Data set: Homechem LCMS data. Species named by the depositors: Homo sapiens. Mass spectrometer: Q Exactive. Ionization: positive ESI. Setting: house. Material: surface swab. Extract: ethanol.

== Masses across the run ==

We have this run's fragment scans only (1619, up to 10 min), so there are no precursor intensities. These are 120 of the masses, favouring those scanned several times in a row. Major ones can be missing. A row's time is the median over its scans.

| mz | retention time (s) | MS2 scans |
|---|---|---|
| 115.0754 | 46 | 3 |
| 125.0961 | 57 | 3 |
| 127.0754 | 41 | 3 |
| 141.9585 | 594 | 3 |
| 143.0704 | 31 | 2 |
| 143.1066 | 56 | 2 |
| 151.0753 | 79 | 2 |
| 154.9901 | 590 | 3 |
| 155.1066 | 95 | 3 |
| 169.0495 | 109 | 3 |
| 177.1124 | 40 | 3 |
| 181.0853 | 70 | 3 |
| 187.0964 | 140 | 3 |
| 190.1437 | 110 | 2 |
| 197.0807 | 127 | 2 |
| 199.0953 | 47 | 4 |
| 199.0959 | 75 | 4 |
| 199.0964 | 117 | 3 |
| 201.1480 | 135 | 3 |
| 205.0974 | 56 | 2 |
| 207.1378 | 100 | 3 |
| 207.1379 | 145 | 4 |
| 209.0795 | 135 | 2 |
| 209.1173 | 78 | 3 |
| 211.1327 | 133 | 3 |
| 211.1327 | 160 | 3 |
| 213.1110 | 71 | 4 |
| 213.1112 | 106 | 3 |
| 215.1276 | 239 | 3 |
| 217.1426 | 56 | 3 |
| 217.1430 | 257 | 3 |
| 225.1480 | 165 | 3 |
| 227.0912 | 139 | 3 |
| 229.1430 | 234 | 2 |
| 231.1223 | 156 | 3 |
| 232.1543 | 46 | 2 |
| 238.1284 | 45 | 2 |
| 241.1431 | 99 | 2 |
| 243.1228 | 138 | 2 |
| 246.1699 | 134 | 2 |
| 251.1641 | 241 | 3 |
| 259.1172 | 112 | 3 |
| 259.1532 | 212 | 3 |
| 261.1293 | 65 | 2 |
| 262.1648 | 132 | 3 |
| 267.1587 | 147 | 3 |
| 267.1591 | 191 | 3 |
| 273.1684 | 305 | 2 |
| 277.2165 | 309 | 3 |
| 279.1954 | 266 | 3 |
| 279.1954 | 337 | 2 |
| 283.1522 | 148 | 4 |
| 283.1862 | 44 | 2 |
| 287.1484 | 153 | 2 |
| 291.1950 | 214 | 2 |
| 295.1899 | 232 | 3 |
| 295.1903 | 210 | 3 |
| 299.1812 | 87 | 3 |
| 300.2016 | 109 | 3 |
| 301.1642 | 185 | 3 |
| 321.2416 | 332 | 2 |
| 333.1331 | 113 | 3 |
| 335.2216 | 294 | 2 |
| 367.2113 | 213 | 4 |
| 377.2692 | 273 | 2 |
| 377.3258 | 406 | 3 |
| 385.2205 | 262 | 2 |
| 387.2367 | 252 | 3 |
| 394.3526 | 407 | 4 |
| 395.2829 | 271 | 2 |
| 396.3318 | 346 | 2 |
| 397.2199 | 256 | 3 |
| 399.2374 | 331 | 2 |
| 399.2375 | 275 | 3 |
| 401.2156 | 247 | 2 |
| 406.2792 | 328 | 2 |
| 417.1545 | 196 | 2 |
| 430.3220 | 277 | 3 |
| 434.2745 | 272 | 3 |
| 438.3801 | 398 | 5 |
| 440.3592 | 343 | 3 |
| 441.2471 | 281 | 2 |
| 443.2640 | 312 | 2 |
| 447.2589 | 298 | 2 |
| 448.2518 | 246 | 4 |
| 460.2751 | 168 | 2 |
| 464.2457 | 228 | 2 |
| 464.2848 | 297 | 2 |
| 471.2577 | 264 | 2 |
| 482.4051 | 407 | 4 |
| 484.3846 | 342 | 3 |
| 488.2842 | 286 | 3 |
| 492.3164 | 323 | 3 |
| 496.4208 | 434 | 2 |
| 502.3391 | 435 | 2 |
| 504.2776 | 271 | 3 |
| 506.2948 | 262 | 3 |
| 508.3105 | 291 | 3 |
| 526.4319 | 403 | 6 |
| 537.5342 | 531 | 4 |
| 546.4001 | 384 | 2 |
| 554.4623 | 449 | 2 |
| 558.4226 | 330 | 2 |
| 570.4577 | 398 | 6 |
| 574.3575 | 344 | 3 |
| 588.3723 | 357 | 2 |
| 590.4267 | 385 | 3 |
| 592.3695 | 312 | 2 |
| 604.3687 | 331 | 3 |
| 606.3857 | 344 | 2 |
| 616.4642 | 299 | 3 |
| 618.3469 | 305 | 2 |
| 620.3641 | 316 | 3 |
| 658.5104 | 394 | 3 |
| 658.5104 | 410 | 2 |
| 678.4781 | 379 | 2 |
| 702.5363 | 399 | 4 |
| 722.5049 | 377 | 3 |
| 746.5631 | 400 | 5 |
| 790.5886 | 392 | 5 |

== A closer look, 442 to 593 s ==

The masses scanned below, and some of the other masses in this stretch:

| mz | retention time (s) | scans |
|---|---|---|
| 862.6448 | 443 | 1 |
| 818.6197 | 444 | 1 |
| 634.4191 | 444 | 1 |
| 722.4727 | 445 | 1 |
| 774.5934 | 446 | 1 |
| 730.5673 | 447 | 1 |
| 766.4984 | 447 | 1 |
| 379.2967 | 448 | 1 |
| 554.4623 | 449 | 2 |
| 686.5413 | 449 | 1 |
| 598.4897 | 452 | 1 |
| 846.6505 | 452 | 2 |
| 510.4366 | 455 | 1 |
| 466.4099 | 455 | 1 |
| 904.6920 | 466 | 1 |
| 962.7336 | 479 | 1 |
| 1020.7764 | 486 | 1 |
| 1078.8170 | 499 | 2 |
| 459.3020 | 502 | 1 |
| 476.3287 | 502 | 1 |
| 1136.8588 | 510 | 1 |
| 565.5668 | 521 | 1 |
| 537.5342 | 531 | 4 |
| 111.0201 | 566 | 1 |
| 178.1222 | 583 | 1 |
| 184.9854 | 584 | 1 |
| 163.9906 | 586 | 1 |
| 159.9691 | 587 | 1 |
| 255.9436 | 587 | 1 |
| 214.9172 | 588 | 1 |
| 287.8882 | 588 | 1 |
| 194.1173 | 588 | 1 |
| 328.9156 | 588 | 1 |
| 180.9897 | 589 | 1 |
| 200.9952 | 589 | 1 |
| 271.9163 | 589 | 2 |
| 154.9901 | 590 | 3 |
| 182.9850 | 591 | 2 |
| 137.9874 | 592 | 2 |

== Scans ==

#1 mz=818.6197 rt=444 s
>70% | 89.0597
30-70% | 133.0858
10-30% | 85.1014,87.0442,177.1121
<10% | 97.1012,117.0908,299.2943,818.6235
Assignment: Tentatively CCCCCCCCCCCCCCCOCCOCCOCCOCCOCCOCCOCCOCCOCCOCCOCCOCCOCCO or a related isomer (C41H84O14, [M+NH4]+).
Assigned peaks:
- 85.1014 C6H13+
- 87.0442 C4H7O2+
- 89.0597 C4H9O2+
- 97.1012 C7H13+
- 117.0908 C6H13O2+
- 133.0858 C6H13O3+
- 177.1121 C8H17O4+
- 818.6235 precursor

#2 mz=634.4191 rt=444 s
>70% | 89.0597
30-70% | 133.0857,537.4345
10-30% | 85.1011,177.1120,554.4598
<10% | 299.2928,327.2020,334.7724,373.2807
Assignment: Likely formula C29H60O11S ([M+NH4]+, ion C29H64NO11S+).
Assigned peaks:
- 85.1011 C6H13+
- 89.0597 C4H9O2+
- 133.0857 C6H13O3+
- 177.1120 C8H17O4+
- 327.2020 C14H31O8+
- 537.4345 C29H61O8+ (H3NO3S lost)
Possible structures for C29H60O11S [M+NH4]+ (probability):
- CCCCCCCCCCCCCCCOCCOCCOCCOCCOCCOCCOCCOS(=O)(=O)O (in silico), p=0.15
- none of these, p=0.85

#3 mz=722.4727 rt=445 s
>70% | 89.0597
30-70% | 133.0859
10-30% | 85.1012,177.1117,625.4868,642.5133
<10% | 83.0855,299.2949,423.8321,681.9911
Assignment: Tentative composition C38H70NNaO8P+. This ion alone may not settle the call.
Assigned peaks:
- 83.0855 C6H11+
- 85.1012 C6H13+
- 299.2949 C19H39O2+

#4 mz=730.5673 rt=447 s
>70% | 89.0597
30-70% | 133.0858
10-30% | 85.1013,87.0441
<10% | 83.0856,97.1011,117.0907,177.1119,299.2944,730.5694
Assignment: Tentatively CCCCCCCCCCCCCCCOCCOCCOCCOCCOCCOCCOCCOCCOCCOCCOCCO or a related isomer (C37H76O12, [M+NH4]+).
Assigned peaks:
- 83.0856 C6H11+
- 85.1013 C6H13+
- 87.0441 C4H7O2+
- 89.0597 C4H9O2+
- 97.1011 C7H13+
- 117.0907 C6H13O2+
- 133.0858 C6H13O3+
- 177.1119 C8H17O4+
- 299.2944 C19H39O2+
- 730.5694 precursor
Possible structures for C37H76O12 [M+NH4]+ (probability):
- CCCCCCCCCCCCCCCOCCOCCOCCOCCOCCOCCOCCOCCOCCOCCOCCO, p=0.41
- none of these, p=0.59

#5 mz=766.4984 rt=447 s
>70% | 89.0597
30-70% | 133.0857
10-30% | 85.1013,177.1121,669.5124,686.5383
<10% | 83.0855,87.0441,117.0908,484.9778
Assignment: By mass alone: 133.0857 C6H13O3+, 117.0908 C6H13O2+, 89.0597 C4H9O2+, 87.0441 C4H7O2+, 85.1013 C6H13+, 83.0855 C6H11+. Commonly read as 133.0857 (polyethylene glycol unit), 89.0597 (polyethylene glycol unit), though other structures fit.

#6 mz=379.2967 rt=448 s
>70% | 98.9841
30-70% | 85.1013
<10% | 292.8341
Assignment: Likely formula C20H43O4P ([M+H]+, ion C20H44O4P+). Likely class: Organic phosphoric acids and derivatives.
Assigned peaks:
- 85.1013 C6H13+
- 98.9841 H4O4P+
Possible structures for C20H43O4P [M+H]+ (probability):
- didecyl hydrogen phosphate, CCCCCCCCCCOP(=O)(O)OCCCCCCCCCC, p=0.16
- icosyl dihydrogen phosphate, CCCCCCCCCCCCCCCCCCCCOP(=O)(O)O, p=0.06
- bis(3,7-dimethyloctyl) hydrogen phosphate, CC(C)CCCC(C)CCOP(=O)(O)OCCC(C)CCCC(C)C, p=0.06
- butan-2-yl hexadecyl hydrogen phosphate, CCCCCCCCCCCCCCCCOP(=O)(O)OC(C)CC, p=0.04
- tert-butyl hexadecyl hydrogen phosphate, CCCCCCCCCCCCCCCCOP(=O)(O)OC(C)(C)C, p=0.04
- none of these, p=0.64

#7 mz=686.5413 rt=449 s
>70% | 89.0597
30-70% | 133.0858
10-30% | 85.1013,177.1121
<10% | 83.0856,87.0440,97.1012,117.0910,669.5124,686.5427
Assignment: Tentatively CCCCCCCCCCCCCCCOCCOCCOCCOCCOCCOCCOCCOCCOCCOCCO or a related isomer (C35H72O11, [M+NH4]+). Likely class: Organooxygen compounds.
Assigned peaks:
- 83.0856 C6H11+
- 85.1013 C6H13+
- 87.0440 C4H7O2+
- 89.0597 C4H9O2+
- 97.1012 C7H13+
- 117.0910 C6H13O2+
- 133.0858 C6H13O3+
- 177.1121 C8H17O4+
- 669.5124 C35H73O11+ (NH3 lost)
- 686.5427 precursor

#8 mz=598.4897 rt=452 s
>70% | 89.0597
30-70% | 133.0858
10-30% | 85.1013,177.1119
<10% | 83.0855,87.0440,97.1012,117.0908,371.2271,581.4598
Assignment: Tentatively CCCCCCCCCCCCCCCOCCOCCOCCOCCOCCOCCOCCOCCO or a related isomer (C31H64O9, [M+NH4]+).
Assigned peaks:
- 85.1013 C6H13+
- 87.0440 C4H7O2+
- 97.1012 C7H13+
- 371.2271 C16H35O9+
- 581.4598 C31H65O9+ (NH3 lost)

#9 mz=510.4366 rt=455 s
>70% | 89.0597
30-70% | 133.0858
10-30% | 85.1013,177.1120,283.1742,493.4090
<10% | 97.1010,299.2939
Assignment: Tentatively CCCCCCCCCCCCCCCOCCOCCOCCOCCOCCOCCO or a related isomer (C27H56O7, [M+NH4]+). Likely class: Organooxygen compounds.
Assigned peaks:
- 85.1013 C6H13+
- 283.1742 C12H27O7+
- 493.4090 C27H57O7+ (NH3 lost)

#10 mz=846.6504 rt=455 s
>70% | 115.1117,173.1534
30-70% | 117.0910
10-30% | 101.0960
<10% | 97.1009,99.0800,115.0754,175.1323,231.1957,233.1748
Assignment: Likely formula C43H88O14 ([M+NH4]+, ion C43H92NO14+). Likely class: Organooxygen compounds.
Assigned peaks:
- 97.1009 C7H13+
- 99.0800 C6H11O+
- 101.0960 C6H13O+
- 115.0754 C6H11O2+
- 115.1117 C7H15O+
- 117.0910 C6H13O2+
- 173.1534 C10H21O2+
- 175.1323 C9H19O3+
- 231.1957 C13H27O3+
- 233.1748 C12H25O4+
Possible structures for C43H88O14 [M+NH4]+ (probability):
- CCCCOCC(C)OCC(C)OCC(C)OCC(C)OCC(C)OCC(C)OCC(C)OCC(C)OCC(C)OCC(C)OCC(C)OCC(C)OCC(C)O (in silico), p=0.17
- CCCCOC(C)COC(C)COC(C)COC(C)COC(C)COC(C)COC(C)COC(C)COC(C)COC(C)COC(C)COC(C)COC(C)CO, p=0.09
- none of these, p=0.74

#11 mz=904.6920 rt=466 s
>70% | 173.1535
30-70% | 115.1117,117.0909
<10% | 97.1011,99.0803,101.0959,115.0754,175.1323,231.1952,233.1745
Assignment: Tentative composition C46H98NO15+. Likely class: Organooxygen compounds.
Assigned peaks:
- 97.1011 C7H13+
- 99.0803 C6H11O+
- 101.0959 C6H13O+
- 115.0754 C6H11O2+
- 115.1117 C7H15O+
- 117.0909 C6H13O2+
- 173.1535 C10H21O2+
- 175.1323 C9H19O3+
- 231.1952 C13H27O3+
Possible structures for C46H94O15 [M+NH4]+ (probability):
- CCCCOCC(C)OCC(C)OCC(C)OCC(C)OCC(C)OCC(C)OCC(C)OCC(C)OCC(C)OCC(C)OCC(C)OCC(C)OCC(C)OCC(C)O, p=0.43
- CCCCOC(C)COC(C)COC(C)COC(C)COC(C)COC(C)COC(C)COC(C)COC(C)COC(C)COC(C)COC(C)COC(C)COC(C)CO, p=0.09
- none of these, p=0.48

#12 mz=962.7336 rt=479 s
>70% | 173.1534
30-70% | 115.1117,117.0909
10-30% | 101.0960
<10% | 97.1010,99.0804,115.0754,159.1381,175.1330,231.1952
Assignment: Tentative composition C49H104NO16+.
Assigned peaks:
- 97.1010 C7H13+
- 99.0804 C6H11O+
- 101.0960 C6H13O+
- 115.0754 C6H11O2+
- 115.1117 C7H15O+
- 117.0909 C6H13O2+
- 159.1381 C9H19O2+
- 173.1534 C10H21O2+
- 175.1330 C9H19O3+
- 231.1952 C13H27O3+
Possible structures for C49H100O16 [M+NH4]+ (probability):
- CCCCOCC(C)OCC(C)OCC(C)OCC(C)OCC(C)OCC(C)OCC(C)OCC(C)OCC(C)OCC(C)OCC(C)OCC(C)OCC(C)OCC(C)OCC(C)O (in silico), p=0.13
- none of these, p=0.87

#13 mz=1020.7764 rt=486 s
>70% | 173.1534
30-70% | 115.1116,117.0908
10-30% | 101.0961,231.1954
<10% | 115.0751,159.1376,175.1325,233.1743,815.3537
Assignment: Tentative composition C52H110NO17+.
Assigned peaks:
- 101.0961 C6H13O+
- 115.0751 C6H11O2+
- 115.1116 C7H15O+
- 117.0908 C6H13O2+
- 159.1376 C9H19O2+
- 173.1534 C10H21O2+
- 175.1325 C9H19O3+
- 231.1954 C13H27O3+
- 233.1743 C12H25O4+
Possible structures for C52H106O17 [M+NH4]+ (probability):
- CCCCOCC(C)OCC(C)OCC(C)OCC(C)OCC(C)OCC(C)OCC(C)OCC(C)OCC(C)OCC(C)OCC(C)OCC(C)OCC(C)OCC(C)OCC(C)OCC(C)O, p=0.48
- none of these, p=0.52

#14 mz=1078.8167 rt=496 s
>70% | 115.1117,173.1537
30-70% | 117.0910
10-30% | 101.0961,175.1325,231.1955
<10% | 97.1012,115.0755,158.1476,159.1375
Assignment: By mass alone: 173.1537 C10H21O2+, 117.0910 C6H13O2+, 115.1117 C7H15O+, 115.0755 C6H11O2+, 101.0961 C6H13O+.

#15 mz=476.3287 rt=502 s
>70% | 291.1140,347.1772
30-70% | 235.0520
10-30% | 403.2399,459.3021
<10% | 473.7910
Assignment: Tentatively bis(2,4-ditert-butylphenyl) hydrogen phosphite, CC(C)(C)c1ccc(OP(O)Oc2ccc(C(C)(C)C)cc2C(C)(C)C)c(C(C)(C)C)c1 (C28H43O3P, [M+NH4]+). Likely class: Benzene and substituted derivatives.
Assigned peaks:
- 235.0520 C12H12O3P+
- 291.1140 C16H20O3P+ (C12H27N lost)
- 347.1772 C20H28O3P+ (C8H19N lost)
- 403.2399 C24H36O3P+ (C4H11N lost)
- 459.3021 C28H44O3P+ (NH3 lost)
Possible structures for C28H43O3P [M+NH4]+ (probability):
- bis(2,4-ditert-butylphenyl) hydrogen phosphite, CC(C)(C)c1ccc(OP(O)Oc2ccc(C(C)(C)C)cc2C(C)(C)C)c(C(C)(C)C)c1, p=0.57
- none of these, p=0.43

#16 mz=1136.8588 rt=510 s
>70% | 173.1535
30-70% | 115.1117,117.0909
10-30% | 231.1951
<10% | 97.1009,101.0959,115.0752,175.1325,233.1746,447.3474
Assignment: By mass alone: 173.1535 C10H21O2+, 117.0909 C6H13O2+, 115.1117 C7H15O+, 101.0959 C6H13O+.

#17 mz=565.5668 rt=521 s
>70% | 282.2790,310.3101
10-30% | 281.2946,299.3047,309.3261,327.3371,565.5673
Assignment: Likely N-[2-(hexadecanoylamino)ethyl]octadecanamide, CCCCCCCCCCCCCCCCCC(=O)NCCNC(=O)CCCCCCCCCCCCCCC or a close isomer (C36H72N2O2, [M+H]+).
Assigned peaks:
- 281.2946 C18H37N2+
- 282.2790 C18H36NO+
- 299.3047 C18H39N2O+
- 309.3261 C20H41N2+
- 310.3101 C20H40NO+
- 327.3371 C20H43N2O+
- 565.5673 precursor

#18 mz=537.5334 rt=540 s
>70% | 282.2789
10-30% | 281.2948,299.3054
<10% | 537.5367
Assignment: Likely N-[2-(hexadecanoylamino)ethyl]hexadecanamide, CCCCCCCCCCCCCCCC(=O)NCCNC(=O)CCCCCCCCCCCCCCC or a close isomer (C34H68N2O2, [M+H]+). Likely class: Fatty Acyls.
Assigned peaks:
- 281.2948 C18H37N2+
- 282.2789 C18H36NO+
- 299.3054 C18H39N2O+
- 537.5367 precursor

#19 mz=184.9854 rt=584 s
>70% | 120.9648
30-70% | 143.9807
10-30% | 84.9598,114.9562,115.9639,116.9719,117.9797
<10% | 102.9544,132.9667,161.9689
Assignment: Likely inorganic or metal-containing ion. This scan alone may not settle the call.

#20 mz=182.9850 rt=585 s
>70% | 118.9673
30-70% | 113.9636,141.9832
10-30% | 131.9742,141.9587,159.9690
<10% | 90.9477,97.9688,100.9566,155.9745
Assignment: Likely inorganic or metal-containing ion.

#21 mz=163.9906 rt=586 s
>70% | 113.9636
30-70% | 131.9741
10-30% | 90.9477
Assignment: Likely inorganic or metal-containing ion.

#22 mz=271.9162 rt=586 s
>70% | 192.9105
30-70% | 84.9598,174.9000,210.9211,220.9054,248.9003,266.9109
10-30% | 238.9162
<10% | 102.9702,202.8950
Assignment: Likely inorganic or metal-containing ion.

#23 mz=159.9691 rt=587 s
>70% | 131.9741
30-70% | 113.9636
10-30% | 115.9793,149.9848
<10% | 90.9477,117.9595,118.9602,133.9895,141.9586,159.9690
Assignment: Likely inorganic or metal-containing ion.

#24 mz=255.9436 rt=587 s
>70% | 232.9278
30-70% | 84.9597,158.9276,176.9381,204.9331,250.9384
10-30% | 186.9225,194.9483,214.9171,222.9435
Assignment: Likely inorganic or metal-containing ion.

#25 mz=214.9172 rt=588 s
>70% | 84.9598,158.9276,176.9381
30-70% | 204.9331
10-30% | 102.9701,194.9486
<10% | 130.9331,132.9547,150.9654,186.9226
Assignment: Likely inorganic or metal-containing ion.

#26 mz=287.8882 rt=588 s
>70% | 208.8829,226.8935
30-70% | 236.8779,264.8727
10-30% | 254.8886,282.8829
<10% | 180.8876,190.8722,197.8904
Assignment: Likely inorganic or metal-containing ion.

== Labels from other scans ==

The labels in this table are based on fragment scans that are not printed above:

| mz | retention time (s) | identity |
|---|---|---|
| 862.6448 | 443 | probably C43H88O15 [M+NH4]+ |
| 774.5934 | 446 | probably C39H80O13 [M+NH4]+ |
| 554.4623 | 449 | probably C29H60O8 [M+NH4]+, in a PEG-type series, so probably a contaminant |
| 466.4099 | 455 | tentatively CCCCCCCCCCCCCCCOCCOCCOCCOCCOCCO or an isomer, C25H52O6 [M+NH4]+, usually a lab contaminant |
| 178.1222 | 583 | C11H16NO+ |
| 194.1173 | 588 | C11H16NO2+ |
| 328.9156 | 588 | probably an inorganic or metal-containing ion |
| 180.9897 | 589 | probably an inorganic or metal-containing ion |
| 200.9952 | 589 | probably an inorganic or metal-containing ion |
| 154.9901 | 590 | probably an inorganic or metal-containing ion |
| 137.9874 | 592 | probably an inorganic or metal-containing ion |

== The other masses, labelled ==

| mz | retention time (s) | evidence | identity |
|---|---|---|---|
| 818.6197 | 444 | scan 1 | tentatively CCCCCCCCCCCCCCCOCCOCCOCCOCCOCCOCCOCCOCCOCCOCCOCCOCCOCCO or an isomer, C41H84O14 [M+NH4]+, usually a lab contaminant |
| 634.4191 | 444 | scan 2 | probably C29H60O11S [M+NH4]+ |
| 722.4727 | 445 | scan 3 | tentatively C38H70NNaO8P+ |
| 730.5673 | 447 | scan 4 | tentatively CCCCCCCCCCCCCCCOCCOCCOCCOCCOCCOCCOCCOCCOCCOCCOCCO or an isomer, C37H76O12 [M+NH4]+, usually a lab contaminant |
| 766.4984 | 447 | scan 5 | unknown |
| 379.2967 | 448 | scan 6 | probably C20H43O4P [M+H]+ |
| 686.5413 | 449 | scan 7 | tentatively CCCCCCCCCCCCCCCOCCOCCOCCOCCOCCOCCOCCOCCOCCOCCO or an isomer, C35H72O11 [M+NH4]+, usually a lab contaminant |
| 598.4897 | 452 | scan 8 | tentatively CCCCCCCCCCCCCCCOCCOCCOCCOCCOCCOCCOCCOCCO or an isomer, C31H64O9 [M+NH4]+, usually a lab contaminant |
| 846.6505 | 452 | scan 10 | probably C43H88O14 [M+NH4]+ |
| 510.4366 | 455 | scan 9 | tentatively CCCCCCCCCCCCCCCOCCOCCOCCOCCOCCOCCO or an isomer, C27H56O7 [M+NH4]+, usually a lab contaminant |
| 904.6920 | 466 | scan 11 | tentatively C46H98NO15+ |
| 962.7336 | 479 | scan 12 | tentatively C49H104NO16+ |
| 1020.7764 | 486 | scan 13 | tentatively C52H110NO17+ |
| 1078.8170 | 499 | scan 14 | unknown |
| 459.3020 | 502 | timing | probably [M+H]+ of the molecule that gives 476.3287 (C28H43O3P), usually a lab contaminant |
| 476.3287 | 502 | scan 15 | tentatively bis(2,4-ditert-butylphenyl) hydrogen phosphite, C28H43O3P [M+NH4]+, usually a lab contaminant |
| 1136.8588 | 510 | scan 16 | unknown |
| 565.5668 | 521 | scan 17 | likely N-[2-(hexadecanoylamino)ethyl]octadecanamide or an isomer, C36H72N2O2 [M+H]+, usually a lab contaminant |
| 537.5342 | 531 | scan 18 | likely N-[2-(hexadecanoylamino)ethyl]hexadecanamide or an isomer, C34H68N2O2 [M+H]+, usually a lab contaminant |
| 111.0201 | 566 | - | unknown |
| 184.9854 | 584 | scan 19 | probably an inorganic or metal-containing ion |
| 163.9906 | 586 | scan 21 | probably an inorganic or metal-containing ion |
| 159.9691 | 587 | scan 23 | probably an inorganic or metal-containing ion |
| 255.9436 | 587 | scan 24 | probably an inorganic or metal-containing ion |
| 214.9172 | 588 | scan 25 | probably an inorganic or metal-containing ion |
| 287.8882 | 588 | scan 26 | probably an inorganic or metal-containing ion |
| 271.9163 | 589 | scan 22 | probably an inorganic or metal-containing ion |
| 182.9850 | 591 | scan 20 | probably an inorganic or metal-containing ion |

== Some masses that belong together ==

- At 502 s, 2 masses probably come from one molecule, tentatively bis(2,4-ditert-butylphenyl) hydrogen phosphite (C28H43O3P), usually a lab contaminant: 476.3287 [M+NH4]+ and 459.3020 [M+H]+.